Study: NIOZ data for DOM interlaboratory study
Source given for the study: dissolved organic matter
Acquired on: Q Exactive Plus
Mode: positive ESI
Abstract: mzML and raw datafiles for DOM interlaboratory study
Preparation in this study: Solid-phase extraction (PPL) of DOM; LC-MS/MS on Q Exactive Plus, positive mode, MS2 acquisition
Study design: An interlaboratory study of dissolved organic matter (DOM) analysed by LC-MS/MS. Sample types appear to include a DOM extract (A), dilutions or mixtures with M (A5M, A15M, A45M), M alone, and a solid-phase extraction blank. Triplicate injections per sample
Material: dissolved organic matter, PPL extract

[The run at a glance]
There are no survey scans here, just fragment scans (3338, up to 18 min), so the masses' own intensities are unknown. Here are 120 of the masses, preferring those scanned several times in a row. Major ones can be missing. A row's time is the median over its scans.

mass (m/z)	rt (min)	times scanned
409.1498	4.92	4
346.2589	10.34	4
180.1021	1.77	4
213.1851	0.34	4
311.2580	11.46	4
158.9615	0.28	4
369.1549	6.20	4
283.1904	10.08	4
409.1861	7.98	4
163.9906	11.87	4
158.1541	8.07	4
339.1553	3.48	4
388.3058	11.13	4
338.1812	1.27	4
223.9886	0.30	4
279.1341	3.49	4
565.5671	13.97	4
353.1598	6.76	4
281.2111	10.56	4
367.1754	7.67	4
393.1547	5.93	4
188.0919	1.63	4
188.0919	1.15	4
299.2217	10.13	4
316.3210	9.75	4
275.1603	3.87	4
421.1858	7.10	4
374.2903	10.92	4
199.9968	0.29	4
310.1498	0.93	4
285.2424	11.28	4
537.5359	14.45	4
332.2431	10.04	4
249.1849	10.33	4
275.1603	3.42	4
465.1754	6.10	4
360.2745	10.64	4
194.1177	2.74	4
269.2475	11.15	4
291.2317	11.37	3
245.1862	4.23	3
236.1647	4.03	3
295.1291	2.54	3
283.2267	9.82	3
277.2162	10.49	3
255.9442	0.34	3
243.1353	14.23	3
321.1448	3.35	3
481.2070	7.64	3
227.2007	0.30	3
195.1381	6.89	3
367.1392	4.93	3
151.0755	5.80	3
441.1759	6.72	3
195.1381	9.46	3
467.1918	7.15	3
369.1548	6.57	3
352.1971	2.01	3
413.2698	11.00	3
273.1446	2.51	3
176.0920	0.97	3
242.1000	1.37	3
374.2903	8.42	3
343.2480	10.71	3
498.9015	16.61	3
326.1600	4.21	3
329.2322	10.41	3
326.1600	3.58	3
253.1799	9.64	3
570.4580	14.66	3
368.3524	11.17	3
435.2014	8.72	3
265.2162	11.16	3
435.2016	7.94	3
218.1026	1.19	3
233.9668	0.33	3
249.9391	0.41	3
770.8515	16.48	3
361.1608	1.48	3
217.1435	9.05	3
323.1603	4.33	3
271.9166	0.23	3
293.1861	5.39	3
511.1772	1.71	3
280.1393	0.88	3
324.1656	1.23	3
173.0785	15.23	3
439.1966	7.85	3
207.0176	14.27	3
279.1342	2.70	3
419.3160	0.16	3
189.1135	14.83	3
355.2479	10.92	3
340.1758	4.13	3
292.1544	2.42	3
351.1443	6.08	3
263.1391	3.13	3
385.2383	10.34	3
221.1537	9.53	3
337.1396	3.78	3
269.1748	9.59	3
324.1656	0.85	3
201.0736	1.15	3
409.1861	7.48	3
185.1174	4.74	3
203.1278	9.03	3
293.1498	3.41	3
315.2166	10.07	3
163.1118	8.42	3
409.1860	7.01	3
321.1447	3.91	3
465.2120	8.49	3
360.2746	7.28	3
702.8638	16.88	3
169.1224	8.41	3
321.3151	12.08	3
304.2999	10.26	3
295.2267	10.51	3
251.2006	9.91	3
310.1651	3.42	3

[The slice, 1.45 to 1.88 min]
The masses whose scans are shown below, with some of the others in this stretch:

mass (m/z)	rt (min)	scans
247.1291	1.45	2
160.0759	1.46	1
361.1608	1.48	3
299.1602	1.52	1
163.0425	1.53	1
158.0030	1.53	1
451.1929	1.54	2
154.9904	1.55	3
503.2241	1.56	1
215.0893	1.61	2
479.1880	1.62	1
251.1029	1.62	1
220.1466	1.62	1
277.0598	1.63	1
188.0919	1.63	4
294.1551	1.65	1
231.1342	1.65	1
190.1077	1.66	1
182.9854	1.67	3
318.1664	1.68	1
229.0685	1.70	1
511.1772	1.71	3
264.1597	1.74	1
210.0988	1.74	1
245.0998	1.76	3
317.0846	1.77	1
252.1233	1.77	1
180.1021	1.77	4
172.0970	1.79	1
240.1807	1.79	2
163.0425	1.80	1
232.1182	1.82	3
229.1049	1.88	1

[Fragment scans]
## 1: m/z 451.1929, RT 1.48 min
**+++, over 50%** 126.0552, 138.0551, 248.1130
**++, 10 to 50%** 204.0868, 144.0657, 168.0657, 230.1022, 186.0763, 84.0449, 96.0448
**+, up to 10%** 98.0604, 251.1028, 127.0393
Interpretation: Tentative composition C18H31N2O11+.
Peaks:
  84.0449 C4H6NO+
  96.0448 C5H6NO+
  98.0604 C5H8NO+
  126.0552 C6H8NO2+
  127.0393 C6H7O3+
  138.0551 C7H8NO2+
  144.0657 C6H10NO3+
  168.0657 C8H10NO3+
  186.0763 C8H12NO4+
  204.0868 C8H14NO5+
  230.1022 C10H16NO5+
  248.1130 C10H18NO6+

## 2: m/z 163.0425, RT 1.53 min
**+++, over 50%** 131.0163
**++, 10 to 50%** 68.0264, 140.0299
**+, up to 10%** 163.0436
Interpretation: Ion C6H11O3S+, likely [M+H]+ of C6H10O3S; structure open.
Peaks:
  131.0163 C5H7O2S+ (loss of CH4O)
  163.0436 C6H11O3S+ precursor

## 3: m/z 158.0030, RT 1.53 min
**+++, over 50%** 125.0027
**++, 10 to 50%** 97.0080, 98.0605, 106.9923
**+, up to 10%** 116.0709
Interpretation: No confident match or formula.

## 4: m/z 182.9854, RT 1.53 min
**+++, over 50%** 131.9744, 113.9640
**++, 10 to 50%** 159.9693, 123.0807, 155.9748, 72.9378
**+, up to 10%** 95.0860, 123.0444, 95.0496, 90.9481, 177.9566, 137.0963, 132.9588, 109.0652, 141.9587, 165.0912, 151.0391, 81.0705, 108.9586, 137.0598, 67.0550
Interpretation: Probably not a sample metabolite as such: iron adduct ion, FeC5H7N2O2+. A better scan would help confirm this.

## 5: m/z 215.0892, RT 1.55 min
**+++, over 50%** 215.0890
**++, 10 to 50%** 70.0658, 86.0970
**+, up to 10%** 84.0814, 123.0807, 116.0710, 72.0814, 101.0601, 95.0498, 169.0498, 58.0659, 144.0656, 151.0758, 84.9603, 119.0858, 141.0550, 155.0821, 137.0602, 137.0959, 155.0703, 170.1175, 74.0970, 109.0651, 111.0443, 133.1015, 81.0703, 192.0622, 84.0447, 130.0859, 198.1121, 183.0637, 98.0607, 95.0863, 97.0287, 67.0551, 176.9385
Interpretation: Losses from the precursor: CH4O to 183.0637. Low-mass fragments fit 169.0498 C8H9O4+, 155.0821 C7H11N2O2+, 144.0656 C6H10NO3+, 141.0550 C7H9O3+, 101.0601 C5H9O2+, 98.0607 C5H8NO+, 84.0814 C5H10N+, 84.0447 C4H6NO+, 72.0814 C4H10N+, 70.0658 C4H8N+. Possible markers: 84.0814 (lysine or pipecolate immonium), 84.0447 (glutamate or glutamine fragment), 70.0658 (proline immonium).

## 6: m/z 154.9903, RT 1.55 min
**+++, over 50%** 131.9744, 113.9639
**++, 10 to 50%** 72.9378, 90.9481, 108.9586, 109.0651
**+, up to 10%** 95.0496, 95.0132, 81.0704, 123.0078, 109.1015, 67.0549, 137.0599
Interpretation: Likely inorganic or metal-containing ion.

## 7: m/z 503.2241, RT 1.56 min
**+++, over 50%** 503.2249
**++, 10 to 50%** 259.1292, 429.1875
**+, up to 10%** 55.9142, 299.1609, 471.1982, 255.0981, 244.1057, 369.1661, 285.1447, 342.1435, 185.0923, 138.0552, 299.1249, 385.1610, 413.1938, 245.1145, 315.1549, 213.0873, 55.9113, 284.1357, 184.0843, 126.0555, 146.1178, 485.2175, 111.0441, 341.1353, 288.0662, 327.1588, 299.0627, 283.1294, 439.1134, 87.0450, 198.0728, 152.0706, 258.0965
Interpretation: Losses from the precursor: CH4O to 471.1982. Low-mass fragments fit 152.0706 C8H10NO2+, 146.1178 C7H16NO2+, 138.0552 C7H8NO2+, 126.0555 C6H8NO2+, 111.0441 C6H7O2+.

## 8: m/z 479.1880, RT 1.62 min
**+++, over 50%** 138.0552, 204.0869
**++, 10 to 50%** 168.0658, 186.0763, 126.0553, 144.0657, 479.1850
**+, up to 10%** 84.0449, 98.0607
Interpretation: Likely (NAG)(NAM)-None, CC(=O)NC1C(OC2C(CO)OC(O)C(NC(C)=O)C2OC(C)C(=O)O)OC(CO)C(O)C1O or a close isomer (C19H32N2O13, [M+H-H2O]+). Class: Organooxygen compounds.
Peaks:
  84.0449 C4H6NO+
  98.0607 C5H8NO+
  126.0553 C6H8NO2+
  138.0552 C7H8NO2+
  144.0657 C6H10NO3+
  168.0658 C8H10NO3+
  186.0763 C8H12NO4+
  204.0869 C8H14NO5+
  479.1850 C19H31N2O12+ precursor
Candidates, with the chance of each:
  (NAG)(NAM)-None, CC(=O)NC1C(OC2C(CO)OC(O)C(NC(C)=O)C2OC(C)C(=O)O)OC(CO)C(O)C1O as [M+H-H2O]+ (48%)
  (NAG)(anNAM)-None, CC(=O)NC1C(OC2C3COC(O3)C(NC(C)=O)C2OC(C)C(=O)O)OC(CO)C(O)C1O as [M+H]+ (7%)
  beta-MurNAc-(1->4)-GlcpNAc, CC(=O)NC1C(O)OC(CO)C(OC2OC(CO)C(O)C(OC(C)C(=O)O)C2NC(C)=O)C1O as [M+H-H2O]+ (7%)
  CC(=O)NC1C(OC(=O)C(C)OC2C(O)C(CO)OC(O)C2NC(C)=O)OC(CO)C(O)C1O as [M+H-H2O]+ (3%)
  something else (35%)

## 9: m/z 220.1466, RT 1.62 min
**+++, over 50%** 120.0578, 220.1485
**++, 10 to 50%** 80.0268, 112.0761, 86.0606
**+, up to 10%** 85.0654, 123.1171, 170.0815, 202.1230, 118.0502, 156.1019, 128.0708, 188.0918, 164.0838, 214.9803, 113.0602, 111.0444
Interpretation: Ion C11H23ClNO+, likely [M+H]+ of C11H22ClNO; structure open.
Peaks:
  80.0268 C2H7ClN+ (loss of C9H16O)
  85.0654 C5H9O+ (loss of C6H14ClN)
  86.0606 C4H8NO+ (loss of C7H15Cl)
  120.0578 C5H11ClN+ (loss of C6H12O)
  123.1171 C9H15+
  164.0838 C7H15ClNO+ (loss of C4H8)
  220.1485 C11H23ClNO+ precursor
Candidates for C11H22ClNO [M+H]+, with the chance of each:
  CC1(C)CC(O)CC(C)(C)N1CCCl (in silico) (21%)
  something else (79%)

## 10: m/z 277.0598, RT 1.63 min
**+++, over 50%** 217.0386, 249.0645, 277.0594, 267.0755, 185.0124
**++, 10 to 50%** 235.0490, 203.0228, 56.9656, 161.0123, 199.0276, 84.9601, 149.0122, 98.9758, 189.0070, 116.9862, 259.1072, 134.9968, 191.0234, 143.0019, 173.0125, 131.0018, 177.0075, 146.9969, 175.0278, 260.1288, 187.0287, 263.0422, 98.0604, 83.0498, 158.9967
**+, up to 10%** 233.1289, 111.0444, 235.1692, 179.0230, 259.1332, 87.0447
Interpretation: Probably not a sample metabolite as such: calcium adduct ion, CaC9H17O7+.

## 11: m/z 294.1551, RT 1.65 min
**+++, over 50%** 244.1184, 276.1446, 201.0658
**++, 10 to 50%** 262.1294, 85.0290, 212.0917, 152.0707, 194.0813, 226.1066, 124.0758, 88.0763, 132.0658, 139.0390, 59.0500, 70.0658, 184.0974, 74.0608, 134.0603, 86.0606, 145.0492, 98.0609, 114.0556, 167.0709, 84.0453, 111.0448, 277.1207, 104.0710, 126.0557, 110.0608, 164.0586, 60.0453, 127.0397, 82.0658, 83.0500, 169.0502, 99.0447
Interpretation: Ion C12H24NO7+, likely [M+H]+ of C12H23NO7; structure open.
Peaks:
  59.0500 C3H7O+
  60.0453 C2H6NO+
  70.0658 C4H8N+
  74.0608 C3H8NO+
  82.0658 C5H8N+
  83.0500 C5H7O+
  84.0453 C4H6NO+
  85.0290 C4H5O2+
  86.0606 C4H8NO+
  88.0763 C4H10NO+
  98.0609 C5H8NO+ (loss of C7H16O6)
  99.0447 C5H7O2+ (loss of C7H17NO5)
  104.0710 C4H10NO2+ (loss of C8H14O5)
  110.0608 C6H8NO+
  111.0448 C6H7O2+
  114.0556 C5H8NO2+ (loss of C7H16O5)
  124.0758 C7H10NO+
  126.0557 C6H8NO2+
  127.0397 C6H7O3+
  132.0658 C5H10NO3+ (loss of C7H14O4)
  134.0603 C8H8NO+
  139.0390 C7H7O3+
  145.0492 C6H9O4+ (loss of C6H15NO3)
  152.0707 C8H10NO2+
  167.0709 C9H11O3+
  184.0974 C9H14NO3+
  194.0813 C10H12NO3+
  212.0917 C10H14NO4+
  244.1184 C11H18NO5+
  262.1294 C11H20NO6+ (loss of CH4O)
  276.1446 C12H22NO6+ (loss of H2O)
Candidates for C12H23NO7 [M+H]+, with the chance of each:
  COC1OC(C)C(NC(=O)C(O)CCO)C(O)C1OC (6%)
  COC1OC(CO)C(O)C(O)C1CC1NCC(O)C1O (5%)
  CC(C)CC(NC(C=O)C(O)C(O)C(O)CO)C(=O)O (4%)
  something else (85%)

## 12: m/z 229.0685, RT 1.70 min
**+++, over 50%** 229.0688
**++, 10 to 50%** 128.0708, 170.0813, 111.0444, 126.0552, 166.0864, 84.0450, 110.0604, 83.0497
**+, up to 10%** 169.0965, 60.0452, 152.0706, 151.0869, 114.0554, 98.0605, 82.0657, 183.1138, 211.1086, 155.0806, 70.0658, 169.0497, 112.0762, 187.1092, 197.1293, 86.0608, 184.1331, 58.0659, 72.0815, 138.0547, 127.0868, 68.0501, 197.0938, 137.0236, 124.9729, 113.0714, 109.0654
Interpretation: Low-mass fragments fit 152.0706 C8H10NO2+, 126.0552 C6H8NO2+, 113.0714 C5H9N2O+, 110.0604 C6H8NO+, 98.0605 C5H8NO+, 86.0608 C4H8NO+, 84.0450 C4H6NO+, 83.0497 C5H7O+, 82.0657 C5H8N+, 70.0658 C4H8N+, 68.0501 C4H6N+. Possible markers: 84.0450 (glutamate or glutamine fragment).

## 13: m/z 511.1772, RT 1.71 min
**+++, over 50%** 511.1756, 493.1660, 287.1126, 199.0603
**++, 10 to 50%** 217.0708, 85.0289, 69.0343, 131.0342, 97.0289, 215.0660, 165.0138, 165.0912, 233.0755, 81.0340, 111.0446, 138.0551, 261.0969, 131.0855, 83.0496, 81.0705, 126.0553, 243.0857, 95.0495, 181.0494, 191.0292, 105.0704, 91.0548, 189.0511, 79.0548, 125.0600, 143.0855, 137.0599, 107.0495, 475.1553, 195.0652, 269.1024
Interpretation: Low-mass fragments fit 143.0855 C11H11+, 138.0551 C7H8NO2+, 131.0855 C10H11+, 131.0342 C5H7O4+, 126.0553 C6H8NO2+, 125.0600 C7H9O2+, 111.0446 C6H7O2+, 107.0495 C7H7O+, 105.0704 C8H9+, 97.0289 C5H5O2+, 95.0495 C6H7O+, 91.0548 C7H7+, 85.0289 C4H5O2+, 83.0496 C5H7O+, 81.0705 C6H9+, 81.0340 C5H5O+, 79.0548 C6H7+. Possible markers: 91.0548 (benzyl or tropylium).

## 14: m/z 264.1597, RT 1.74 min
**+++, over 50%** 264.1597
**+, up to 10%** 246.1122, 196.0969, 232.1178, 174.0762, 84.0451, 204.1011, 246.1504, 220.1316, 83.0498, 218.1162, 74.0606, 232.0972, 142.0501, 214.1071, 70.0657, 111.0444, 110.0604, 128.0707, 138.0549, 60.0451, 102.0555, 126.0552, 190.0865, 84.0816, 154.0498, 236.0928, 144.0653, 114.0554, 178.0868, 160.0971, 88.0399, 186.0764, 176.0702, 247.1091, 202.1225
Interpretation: Tentative composition C15H22NO3+.
Peaks:
  60.0451 C2H6NO+
  70.0657 C4H8N+ (loss of C11H14O3)
  74.0606 C3H8NO+ (loss of C12H14O2)
  83.0498 C5H7O+ (loss of C10H15NO2)
  84.0451 C4H6NO+ (loss of C11H16O2)
  84.0816 C5H10N+ (loss of C10H12O3)
  88.0399 C3H6NO2+ (loss of C12H16O)
  102.0555 C4H8NO2+ (loss of C11H14O)
  110.0604 C6H8NO+ (loss of C9H14O2)
  111.0444 C6H7O2+ (loss of C9H15NO)
  114.0554 C5H8NO2+ (loss of C10H14O)
  126.0552 C6H8NO2+ (loss of C9H14O)
  128.0707 C6H10NO2+ (loss of C9H12O)
  138.0549 C7H8NO2+ (loss of C8H14O)
  142.0501 C6H8NO3+ (loss of C9H14)
  144.0653 C6H10NO3+ (loss of C9H12)
  154.0498 C7H8NO3+ (loss of C8H14)
  160.0971 C7H14NO3+ (loss of C8H8)
  176.0702 C10H10NO2+ (loss of C5H12O)
  178.0868 C10H12NO2+ (loss of C5H10O)
  190.0865 C11H12NO2+ (loss of C4H10O)
  196.0969 C10H14NO3+ (loss of C5H8)
  202.1225 C13H16NO+ (loss of C2H6O2)
  246.1504 C15H20NO2+ (loss of H2O)
  264.1597 C15H22NO3+ precursor

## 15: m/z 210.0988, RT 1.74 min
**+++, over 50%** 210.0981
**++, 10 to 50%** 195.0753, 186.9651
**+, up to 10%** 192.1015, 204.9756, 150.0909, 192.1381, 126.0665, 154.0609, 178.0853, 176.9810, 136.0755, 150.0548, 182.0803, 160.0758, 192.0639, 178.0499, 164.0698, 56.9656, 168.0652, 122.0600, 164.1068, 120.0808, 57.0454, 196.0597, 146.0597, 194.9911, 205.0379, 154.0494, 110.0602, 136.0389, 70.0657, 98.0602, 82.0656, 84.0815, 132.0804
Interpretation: Ion C8H12N5O2+, likely [M+H]+ of C8H11N5O2; structure open.

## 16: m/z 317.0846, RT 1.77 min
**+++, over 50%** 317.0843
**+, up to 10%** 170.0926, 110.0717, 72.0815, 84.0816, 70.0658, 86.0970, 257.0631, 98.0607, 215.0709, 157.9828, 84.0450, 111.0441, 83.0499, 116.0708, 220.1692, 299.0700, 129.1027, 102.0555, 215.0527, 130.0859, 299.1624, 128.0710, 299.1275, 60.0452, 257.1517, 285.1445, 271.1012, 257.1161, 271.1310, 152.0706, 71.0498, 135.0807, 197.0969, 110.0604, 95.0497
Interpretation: Losses from the precursor: C2H4O2 to 257.0631. Low-mass fragments fit 170.0926 C7H12N3O2+, 152.0706 C8H10NO2+, 135.0807 C9H11O+, 128.0710 C6H10NO2+, 116.0708 C5H10NO2+, 111.0441 C6H7O2+, 110.0717 C5H8N3+, 110.0604 C6H8NO+, 102.0555 C4H8NO2+, 98.0607 C5H8NO+, 95.0497 C6H7O+, 86.0970 C5H12N+, 84.0450 C4H6NO+, 83.0499 C5H7O+, 72.0815 C4H10N+, 71.0498 C4H7O+, 70.0658 C4H8N+. Possible markers: 110.0717 (histidine immonium), 86.0970 (leucine or isoleucine immonium), 84.0450 (glutamate or glutamine fragment).

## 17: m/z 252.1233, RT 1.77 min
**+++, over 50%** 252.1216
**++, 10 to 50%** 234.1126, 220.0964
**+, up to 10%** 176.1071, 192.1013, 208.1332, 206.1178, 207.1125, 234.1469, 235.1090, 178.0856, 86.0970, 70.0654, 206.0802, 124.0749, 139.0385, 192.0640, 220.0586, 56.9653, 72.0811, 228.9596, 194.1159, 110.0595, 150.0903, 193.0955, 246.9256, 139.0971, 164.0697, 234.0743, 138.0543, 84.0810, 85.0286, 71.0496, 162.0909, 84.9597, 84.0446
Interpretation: Losses from the precursor: H2O to 234.1126, CO2 to 208.1332, CH2O2 to 206.1178. Low-mass fragments fit 86.0970 C5H12N+, 72.0811 C4H10N+, 70.0654 C4H8N+.

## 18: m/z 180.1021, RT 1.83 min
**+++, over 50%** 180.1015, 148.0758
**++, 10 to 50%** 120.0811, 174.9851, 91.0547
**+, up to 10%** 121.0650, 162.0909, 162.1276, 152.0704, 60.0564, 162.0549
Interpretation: Ion C10H14NO2+, likely [M+H]+ of C10H13NO2; structure open.
Peaks:
  91.0547 C7H7+ (loss of C3H7NO2)
  120.0811 C8H10N+ (loss of C2H4O2)
  121.0650 C8H9O+ (loss of C2H5NO)
  148.0758 C9H10NO+ (loss of CH4O)
  152.0704 C8H10NO2+ (loss of C2H4)
  162.0909 C10H12NO+ (loss of H2O)
  180.1015 C10H14NO2+ precursor

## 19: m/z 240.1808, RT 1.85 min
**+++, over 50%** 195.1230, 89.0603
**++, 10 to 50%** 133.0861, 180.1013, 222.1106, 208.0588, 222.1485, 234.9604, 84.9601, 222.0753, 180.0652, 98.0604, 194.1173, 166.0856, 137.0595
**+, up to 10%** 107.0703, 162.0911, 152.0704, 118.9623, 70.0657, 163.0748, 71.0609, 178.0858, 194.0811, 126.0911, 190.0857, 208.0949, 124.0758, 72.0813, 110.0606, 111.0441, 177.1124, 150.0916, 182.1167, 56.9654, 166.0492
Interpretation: Composition C10H26NO5+; not identified further. A better scan would help confirm this.

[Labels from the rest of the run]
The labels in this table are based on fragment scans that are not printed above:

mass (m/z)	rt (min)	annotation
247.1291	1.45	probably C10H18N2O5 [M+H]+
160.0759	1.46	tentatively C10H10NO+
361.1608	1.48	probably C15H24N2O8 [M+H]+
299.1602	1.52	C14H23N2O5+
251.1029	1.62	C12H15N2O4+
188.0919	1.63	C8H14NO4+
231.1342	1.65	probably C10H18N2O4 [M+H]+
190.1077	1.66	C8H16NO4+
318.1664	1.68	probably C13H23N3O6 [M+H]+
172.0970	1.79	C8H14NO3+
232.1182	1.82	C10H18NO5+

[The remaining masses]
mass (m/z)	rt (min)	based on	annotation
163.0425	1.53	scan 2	probably C6H10O3S [M+H]+
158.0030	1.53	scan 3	unlabelled
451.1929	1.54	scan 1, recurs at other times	tentatively C18H31N2O11+ (perhaps background, or a peak's tail)
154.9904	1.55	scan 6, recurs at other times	probably an inorganic or metal-containing ion (perhaps background, or a peak's tail)
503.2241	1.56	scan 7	unlabelled
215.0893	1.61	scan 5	unlabelled
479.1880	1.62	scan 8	likely (NAG)(NAM)-None or an isomer, C19H32N2O13 [M+H-H2O]+
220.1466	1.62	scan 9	probably C11H22ClNO [M+H]+
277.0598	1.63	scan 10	probably a calcium adduct ion
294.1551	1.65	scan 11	probably C12H23NO7 [M+H]+
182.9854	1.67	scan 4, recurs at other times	probably an iron adduct ion (perhaps background, or a peak's tail)
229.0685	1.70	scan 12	unlabelled
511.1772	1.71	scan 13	unlabelled
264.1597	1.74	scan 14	tentatively C15H22NO3+
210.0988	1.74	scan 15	probably C8H11N5O2 [M+H]+
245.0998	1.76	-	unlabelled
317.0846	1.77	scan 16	unlabelled
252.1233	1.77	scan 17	unlabelled
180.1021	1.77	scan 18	probably C10H13NO2 [M+H]+
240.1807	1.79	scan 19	probably C10H26NO5+
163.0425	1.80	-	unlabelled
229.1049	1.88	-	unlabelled